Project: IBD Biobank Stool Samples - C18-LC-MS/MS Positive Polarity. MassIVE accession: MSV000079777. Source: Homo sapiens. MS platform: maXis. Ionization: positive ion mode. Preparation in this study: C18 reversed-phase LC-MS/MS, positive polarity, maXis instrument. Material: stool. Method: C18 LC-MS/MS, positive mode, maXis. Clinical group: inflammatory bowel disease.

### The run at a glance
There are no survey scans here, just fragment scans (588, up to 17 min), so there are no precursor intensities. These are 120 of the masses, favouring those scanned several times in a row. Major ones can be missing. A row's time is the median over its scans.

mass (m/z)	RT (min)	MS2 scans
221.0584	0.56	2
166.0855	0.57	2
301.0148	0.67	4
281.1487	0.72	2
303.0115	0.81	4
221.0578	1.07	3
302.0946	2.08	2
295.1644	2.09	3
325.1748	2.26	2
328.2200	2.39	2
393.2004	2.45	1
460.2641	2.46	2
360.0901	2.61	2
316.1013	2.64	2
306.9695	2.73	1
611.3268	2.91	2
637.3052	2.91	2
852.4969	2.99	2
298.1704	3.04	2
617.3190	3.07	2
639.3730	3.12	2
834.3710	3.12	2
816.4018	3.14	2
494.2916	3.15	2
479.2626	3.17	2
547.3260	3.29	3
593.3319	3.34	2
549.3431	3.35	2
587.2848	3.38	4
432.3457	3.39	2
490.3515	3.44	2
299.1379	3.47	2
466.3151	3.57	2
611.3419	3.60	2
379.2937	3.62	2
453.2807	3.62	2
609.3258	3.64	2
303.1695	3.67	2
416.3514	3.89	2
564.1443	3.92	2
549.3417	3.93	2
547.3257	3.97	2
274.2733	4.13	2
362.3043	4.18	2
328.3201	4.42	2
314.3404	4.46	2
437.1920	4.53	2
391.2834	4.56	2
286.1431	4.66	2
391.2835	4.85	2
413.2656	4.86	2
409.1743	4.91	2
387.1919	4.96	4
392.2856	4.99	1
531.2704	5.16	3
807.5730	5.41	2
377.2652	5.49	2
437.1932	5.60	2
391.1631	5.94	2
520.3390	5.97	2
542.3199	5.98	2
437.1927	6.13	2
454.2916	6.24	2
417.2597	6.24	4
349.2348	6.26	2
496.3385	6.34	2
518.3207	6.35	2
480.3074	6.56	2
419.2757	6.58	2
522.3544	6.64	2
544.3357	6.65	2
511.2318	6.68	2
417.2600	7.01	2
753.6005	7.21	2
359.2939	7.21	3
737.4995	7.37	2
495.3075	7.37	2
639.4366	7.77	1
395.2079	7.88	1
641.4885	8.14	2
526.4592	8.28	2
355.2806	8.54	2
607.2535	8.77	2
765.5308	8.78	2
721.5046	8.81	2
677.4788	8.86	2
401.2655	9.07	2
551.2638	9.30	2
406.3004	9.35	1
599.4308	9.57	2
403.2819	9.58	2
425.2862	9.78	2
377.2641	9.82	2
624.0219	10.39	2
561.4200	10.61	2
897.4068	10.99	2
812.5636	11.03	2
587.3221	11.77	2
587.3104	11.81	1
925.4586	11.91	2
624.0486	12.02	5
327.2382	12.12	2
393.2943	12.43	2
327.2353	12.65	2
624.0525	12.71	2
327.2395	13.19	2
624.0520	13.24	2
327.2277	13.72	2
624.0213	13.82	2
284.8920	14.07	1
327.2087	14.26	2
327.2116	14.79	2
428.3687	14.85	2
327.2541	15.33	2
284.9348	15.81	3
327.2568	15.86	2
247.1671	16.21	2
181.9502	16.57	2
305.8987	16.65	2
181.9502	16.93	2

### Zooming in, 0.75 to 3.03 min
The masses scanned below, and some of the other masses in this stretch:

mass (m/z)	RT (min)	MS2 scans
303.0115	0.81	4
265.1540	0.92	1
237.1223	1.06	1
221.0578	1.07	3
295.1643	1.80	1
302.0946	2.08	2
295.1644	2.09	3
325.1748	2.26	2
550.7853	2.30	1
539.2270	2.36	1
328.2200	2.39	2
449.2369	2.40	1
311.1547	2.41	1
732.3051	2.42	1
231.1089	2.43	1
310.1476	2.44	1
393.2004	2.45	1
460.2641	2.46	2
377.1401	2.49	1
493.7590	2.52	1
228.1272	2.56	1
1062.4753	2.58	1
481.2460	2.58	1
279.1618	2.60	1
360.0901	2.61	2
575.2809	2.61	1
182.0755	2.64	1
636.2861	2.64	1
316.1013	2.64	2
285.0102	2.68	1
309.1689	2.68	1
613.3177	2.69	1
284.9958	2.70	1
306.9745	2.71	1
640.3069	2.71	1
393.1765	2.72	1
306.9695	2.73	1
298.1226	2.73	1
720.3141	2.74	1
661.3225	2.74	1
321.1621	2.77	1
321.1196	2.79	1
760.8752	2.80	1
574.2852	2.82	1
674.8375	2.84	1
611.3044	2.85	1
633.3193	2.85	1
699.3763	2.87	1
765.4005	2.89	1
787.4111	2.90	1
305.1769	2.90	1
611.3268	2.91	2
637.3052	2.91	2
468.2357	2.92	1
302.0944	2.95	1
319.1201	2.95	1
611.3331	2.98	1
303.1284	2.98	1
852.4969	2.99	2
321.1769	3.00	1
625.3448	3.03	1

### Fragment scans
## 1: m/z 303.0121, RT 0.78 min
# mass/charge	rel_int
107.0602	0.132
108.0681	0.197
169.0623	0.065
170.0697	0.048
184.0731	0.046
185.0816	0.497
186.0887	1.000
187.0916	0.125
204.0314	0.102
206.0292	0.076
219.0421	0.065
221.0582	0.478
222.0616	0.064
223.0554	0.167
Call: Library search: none. Formula: undetermined. Neutral losses: SO3 to 223.0554.

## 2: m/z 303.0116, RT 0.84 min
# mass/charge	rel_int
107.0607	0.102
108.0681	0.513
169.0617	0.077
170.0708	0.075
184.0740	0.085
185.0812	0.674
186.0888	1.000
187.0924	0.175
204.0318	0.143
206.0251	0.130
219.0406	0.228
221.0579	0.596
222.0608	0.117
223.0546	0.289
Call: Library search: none. Formula: undetermined. Neutral losses: SO3 to 223.0546.

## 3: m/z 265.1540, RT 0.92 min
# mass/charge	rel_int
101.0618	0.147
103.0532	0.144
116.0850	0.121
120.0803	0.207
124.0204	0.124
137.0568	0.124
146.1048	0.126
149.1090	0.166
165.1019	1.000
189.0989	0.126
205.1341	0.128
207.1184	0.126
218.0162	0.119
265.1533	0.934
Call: Likely formula C14H20N2O3 ([M+H]+, ion C14H21N2O3+).

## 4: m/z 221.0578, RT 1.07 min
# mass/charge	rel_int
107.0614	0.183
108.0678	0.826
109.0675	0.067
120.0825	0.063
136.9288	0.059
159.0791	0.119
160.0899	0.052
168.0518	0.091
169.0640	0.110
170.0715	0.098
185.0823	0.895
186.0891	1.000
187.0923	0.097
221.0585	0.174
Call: Likely formula C10H9ClN4 ([M+H]+, ion C10H10ClN4+). A better scan would help confirm this. Confidence 0.75.
Candidates for C10H9ClN4 [M+H]+, with the chance of each:
4-N-(6-chloropyridazin-3-yl)benzene-1,4-diamine, Nc1ccc(Nc2ccc(Cl)nn2)cc1 16%
none of these 84%
Peaks:
108.0678: C6H8N2+•
159.0791: C9H9N3+•
170.0715: C10H8N3+
185.0823: C10H9N4+
186.0891: C10H10N4+•
221.0585: precursor

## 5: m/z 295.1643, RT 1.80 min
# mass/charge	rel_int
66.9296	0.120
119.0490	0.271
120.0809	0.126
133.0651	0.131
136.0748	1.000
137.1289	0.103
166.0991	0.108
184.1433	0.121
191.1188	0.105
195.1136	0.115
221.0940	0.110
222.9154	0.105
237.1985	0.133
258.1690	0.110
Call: Tentative composition C15H23N2O4+. Confidence 0.56.
Peaks:
119.0490: C8H7O+
120.0809: C8H10N+
133.0651: C9H9O+
136.0748: C8H10NO+
166.0991: C10H14O2+•

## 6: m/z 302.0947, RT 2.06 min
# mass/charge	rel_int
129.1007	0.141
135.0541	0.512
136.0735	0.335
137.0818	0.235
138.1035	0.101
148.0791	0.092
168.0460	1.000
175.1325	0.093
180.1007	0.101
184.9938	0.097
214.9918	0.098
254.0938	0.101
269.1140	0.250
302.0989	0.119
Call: Tentative composition C15H16N3O2S+.

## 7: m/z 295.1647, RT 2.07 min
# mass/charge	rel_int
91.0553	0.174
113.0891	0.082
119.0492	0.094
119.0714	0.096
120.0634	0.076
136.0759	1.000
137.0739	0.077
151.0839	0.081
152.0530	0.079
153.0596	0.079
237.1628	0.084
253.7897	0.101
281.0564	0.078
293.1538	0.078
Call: Likely formula C15H22N2O4 ([M+H]+, ion C15H23N2O4+). Confidence 0.79. Likely class: Carboxylic acids and derivatives.
Peaks:
119.0492: C8H7O+
136.0759: C8H10NO+

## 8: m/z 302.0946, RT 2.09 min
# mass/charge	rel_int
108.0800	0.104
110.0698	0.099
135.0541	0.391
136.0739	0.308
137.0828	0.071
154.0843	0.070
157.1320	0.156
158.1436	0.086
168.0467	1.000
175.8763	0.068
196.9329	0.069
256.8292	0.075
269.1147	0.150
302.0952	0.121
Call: Tentative composition C15H16N3O2S+. Confidence 0.52.
Candidates for C15H15N3O2S [M+H]+, with the chance of each:
COc1ccnc(CSc2nc3c(O)cccc3[nH]2)c1C (in silico) 11%
Cc1c[nH]c(CSc2nc3ccc(O)cc3[nH]2)c(C)c1=O 8%
none of these 81%
Peaks:
108.0800: C7H10N+
135.0541: C7H7N2O+
168.0467: C8H10NOS+
269.1147: C15H15N3O2+•
302.0952: precursor

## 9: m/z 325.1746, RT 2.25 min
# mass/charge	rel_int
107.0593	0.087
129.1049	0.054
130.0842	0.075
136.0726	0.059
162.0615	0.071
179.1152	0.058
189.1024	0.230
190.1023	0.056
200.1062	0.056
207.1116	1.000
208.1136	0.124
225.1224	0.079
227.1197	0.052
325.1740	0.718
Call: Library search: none. Formula candidates: C16H25N2O5+, score 0.11.

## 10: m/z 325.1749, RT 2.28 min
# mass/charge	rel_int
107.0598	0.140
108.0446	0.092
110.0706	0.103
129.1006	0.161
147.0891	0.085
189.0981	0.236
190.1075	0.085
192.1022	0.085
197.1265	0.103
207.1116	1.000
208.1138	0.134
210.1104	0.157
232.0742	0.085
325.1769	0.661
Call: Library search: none. Formula: undetermined. By mass alone: 110.0706 C5H8N3+, 107.0598 C6H7N2+.

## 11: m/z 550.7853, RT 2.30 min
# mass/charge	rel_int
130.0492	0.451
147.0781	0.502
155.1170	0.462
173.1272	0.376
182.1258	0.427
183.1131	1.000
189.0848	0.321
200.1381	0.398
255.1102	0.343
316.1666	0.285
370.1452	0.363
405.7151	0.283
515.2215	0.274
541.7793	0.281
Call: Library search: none. Formula: undetermined. By mass alone: 155.1170 C8H15N2O+, 130.0492 C5H8NO3+.

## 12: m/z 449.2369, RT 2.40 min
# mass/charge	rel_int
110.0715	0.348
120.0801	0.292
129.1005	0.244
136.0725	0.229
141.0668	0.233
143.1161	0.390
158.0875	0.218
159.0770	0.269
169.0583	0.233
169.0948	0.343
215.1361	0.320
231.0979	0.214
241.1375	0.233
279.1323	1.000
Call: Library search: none. Formula: undetermined. By mass alone: 120.0801 C8H10N+. Commonly read as 120.0801 (phenylalanine immonium), though other structures fit.

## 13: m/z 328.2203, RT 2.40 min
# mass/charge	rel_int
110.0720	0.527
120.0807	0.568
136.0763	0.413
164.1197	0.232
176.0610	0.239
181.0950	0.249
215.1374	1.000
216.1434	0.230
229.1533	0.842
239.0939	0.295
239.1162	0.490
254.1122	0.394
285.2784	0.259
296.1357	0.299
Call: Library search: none. Formula: undetermined. By mass alone: 120.0807 C8H10N+. Commonly read as 120.0807 (phenylalanine immonium), though other structures fit.

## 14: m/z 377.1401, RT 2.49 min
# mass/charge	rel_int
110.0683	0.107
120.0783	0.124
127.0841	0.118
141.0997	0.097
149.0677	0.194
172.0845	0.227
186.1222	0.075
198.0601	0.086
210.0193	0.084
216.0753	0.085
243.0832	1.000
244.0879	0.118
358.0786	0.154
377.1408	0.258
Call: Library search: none. Formula: undetermined.

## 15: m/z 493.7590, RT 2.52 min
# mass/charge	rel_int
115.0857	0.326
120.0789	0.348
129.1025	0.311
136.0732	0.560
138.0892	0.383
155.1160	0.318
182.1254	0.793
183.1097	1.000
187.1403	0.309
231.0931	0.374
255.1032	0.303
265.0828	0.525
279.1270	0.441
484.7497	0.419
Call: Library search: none. Formula: undetermined. By mass alone: 115.0857 C5H11N2O+.

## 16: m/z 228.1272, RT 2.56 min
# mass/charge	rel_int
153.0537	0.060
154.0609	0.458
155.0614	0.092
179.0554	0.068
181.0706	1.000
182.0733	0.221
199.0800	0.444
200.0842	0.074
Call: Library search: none. Formula: undetermined.

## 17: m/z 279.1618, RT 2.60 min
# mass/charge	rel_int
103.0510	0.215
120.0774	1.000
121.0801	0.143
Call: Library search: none. Formula candidates: C13H27O4S+, score 0.10.

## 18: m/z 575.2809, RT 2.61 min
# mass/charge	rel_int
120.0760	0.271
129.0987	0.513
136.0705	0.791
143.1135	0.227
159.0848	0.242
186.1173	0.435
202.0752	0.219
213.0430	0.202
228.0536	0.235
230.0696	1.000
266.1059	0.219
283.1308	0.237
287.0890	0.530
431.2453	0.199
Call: Tentative composition C27H39N6O8+. This spectrum alone may not be enough to confirm it. Confidence 0.64.
Candidates for C27H38N6O8 [M+H]+, with the chance of each:
NC(=O)CCC(NC(=O)C1CCCN1C(=O)C1CCCN1C(=O)C(N)Cc1ccccc1)C(=O)NC(CO)C(=O)O 21%
none of these 79%
Peaks:
120.0760: C3H10N3O2+
136.0705: C3H10N3O3+
230.0696: C15H8N3+
283.1308: C16H17N3O2+•
287.0890: C14H13N3O4+•

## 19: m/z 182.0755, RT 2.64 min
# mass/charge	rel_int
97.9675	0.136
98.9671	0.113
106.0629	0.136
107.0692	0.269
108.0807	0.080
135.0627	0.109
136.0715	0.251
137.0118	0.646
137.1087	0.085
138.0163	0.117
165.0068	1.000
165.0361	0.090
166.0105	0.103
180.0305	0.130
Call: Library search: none. Formula: undetermined. By mass alone: 108.0807 C7H10N+.

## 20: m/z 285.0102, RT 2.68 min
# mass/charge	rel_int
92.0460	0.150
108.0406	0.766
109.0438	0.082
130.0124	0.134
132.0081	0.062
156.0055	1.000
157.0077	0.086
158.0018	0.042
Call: Tentative composition C9H9N4O3S2+. Confidence 0.59.
Candidates for C9H8N4O3S2 [M+H]+, with the chance of each:
Nc1ccc(S(=O)(=O)Nc2ncc(N=O)s2)cc1 (in silico) 18%
none of these 82%
Peaks:
156.0055: C7H8S2+•
158.0018: C4H4N3O2S+

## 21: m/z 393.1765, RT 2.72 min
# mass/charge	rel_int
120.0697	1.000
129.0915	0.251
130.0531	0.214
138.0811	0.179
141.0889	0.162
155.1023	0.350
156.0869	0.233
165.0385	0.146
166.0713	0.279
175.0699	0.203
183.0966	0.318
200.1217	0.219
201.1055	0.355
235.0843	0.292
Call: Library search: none. Formula: undetermined. By mass alone: 166.0713 C6H8N5O+.

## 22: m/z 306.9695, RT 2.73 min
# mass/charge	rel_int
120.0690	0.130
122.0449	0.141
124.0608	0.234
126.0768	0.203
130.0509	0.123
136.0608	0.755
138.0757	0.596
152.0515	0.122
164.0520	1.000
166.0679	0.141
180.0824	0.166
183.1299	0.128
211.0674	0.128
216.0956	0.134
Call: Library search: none. Formula: undetermined.

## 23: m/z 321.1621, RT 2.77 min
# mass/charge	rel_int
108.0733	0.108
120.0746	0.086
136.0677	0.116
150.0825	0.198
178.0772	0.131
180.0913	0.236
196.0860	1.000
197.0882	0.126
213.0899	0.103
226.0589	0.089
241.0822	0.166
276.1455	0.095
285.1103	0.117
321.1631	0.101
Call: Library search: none. Formula: undetermined.

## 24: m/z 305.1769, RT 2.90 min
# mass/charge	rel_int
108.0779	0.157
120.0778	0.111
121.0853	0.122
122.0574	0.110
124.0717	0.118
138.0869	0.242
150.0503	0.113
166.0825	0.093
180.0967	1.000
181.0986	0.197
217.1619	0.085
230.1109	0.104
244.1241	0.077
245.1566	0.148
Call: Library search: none. Formula: undetermined. Neutral losses: C2H4O2 to 245.1566. By mass alone: 121.0853 C5H13O3+.

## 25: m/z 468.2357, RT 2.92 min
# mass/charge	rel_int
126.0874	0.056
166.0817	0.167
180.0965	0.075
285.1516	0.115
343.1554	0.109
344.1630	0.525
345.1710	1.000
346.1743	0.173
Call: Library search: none. Formula candidates: C19H38N3O8S+, score 0.15.

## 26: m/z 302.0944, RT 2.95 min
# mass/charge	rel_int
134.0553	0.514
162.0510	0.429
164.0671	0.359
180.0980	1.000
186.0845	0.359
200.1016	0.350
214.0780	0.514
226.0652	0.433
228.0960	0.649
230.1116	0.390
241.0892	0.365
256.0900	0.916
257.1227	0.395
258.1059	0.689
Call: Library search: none. Formula: undetermined. Neutral losses: CH2O2 to 256.0900.

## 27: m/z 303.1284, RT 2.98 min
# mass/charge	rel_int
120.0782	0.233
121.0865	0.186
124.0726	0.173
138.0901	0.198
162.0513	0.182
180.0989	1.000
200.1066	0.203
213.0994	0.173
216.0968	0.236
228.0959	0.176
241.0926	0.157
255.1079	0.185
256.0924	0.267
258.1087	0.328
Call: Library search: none. Formula: undetermined. Neutral losses: C2H5NO2 to 228.0959.

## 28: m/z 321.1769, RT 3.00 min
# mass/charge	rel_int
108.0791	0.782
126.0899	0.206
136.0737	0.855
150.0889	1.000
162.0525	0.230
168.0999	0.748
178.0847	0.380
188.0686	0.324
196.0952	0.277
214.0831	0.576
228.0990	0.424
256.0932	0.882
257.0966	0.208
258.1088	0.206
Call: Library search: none. Formula: undetermined.

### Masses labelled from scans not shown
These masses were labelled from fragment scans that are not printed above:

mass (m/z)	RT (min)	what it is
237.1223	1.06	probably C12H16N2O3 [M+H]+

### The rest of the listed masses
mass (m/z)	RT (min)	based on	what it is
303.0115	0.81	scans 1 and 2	unknown
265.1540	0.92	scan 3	probably C14H20N2O3 [M+H]+
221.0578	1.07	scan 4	probably C10H9ClN4 [M+H]+
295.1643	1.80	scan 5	tentatively C15H23N2O4+
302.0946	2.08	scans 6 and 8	tentatively C15H16N3O2S+
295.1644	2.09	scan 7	probably C15H22N2O4 [M+H]+
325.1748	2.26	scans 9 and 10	unknown
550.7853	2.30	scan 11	unknown
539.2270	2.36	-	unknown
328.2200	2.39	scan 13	unknown
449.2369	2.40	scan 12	unknown
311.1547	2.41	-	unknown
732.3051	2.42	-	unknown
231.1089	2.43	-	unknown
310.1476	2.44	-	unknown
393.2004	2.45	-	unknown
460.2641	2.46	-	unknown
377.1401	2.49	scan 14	unknown
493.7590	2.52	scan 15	unknown
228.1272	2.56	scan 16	unknown
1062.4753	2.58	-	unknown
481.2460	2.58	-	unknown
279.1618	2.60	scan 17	unknown
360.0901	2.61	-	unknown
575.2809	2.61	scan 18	tentatively C27H39N6O8+
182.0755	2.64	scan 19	unknown
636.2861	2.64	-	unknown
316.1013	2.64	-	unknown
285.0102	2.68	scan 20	tentatively C9H9N4O3S2+
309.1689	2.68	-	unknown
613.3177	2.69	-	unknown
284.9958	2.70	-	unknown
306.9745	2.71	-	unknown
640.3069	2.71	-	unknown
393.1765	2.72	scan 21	unknown
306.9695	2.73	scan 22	unknown
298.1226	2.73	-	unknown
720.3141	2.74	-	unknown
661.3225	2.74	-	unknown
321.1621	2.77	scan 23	unknown
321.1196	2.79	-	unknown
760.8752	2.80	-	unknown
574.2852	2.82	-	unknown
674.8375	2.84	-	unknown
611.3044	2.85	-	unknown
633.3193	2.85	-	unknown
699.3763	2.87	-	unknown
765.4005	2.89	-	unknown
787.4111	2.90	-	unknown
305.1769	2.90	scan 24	unknown
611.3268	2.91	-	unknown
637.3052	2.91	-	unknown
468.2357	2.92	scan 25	unknown
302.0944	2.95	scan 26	unknown
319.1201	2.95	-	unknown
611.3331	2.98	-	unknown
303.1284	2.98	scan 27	unknown
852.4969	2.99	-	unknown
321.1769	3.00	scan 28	unknown
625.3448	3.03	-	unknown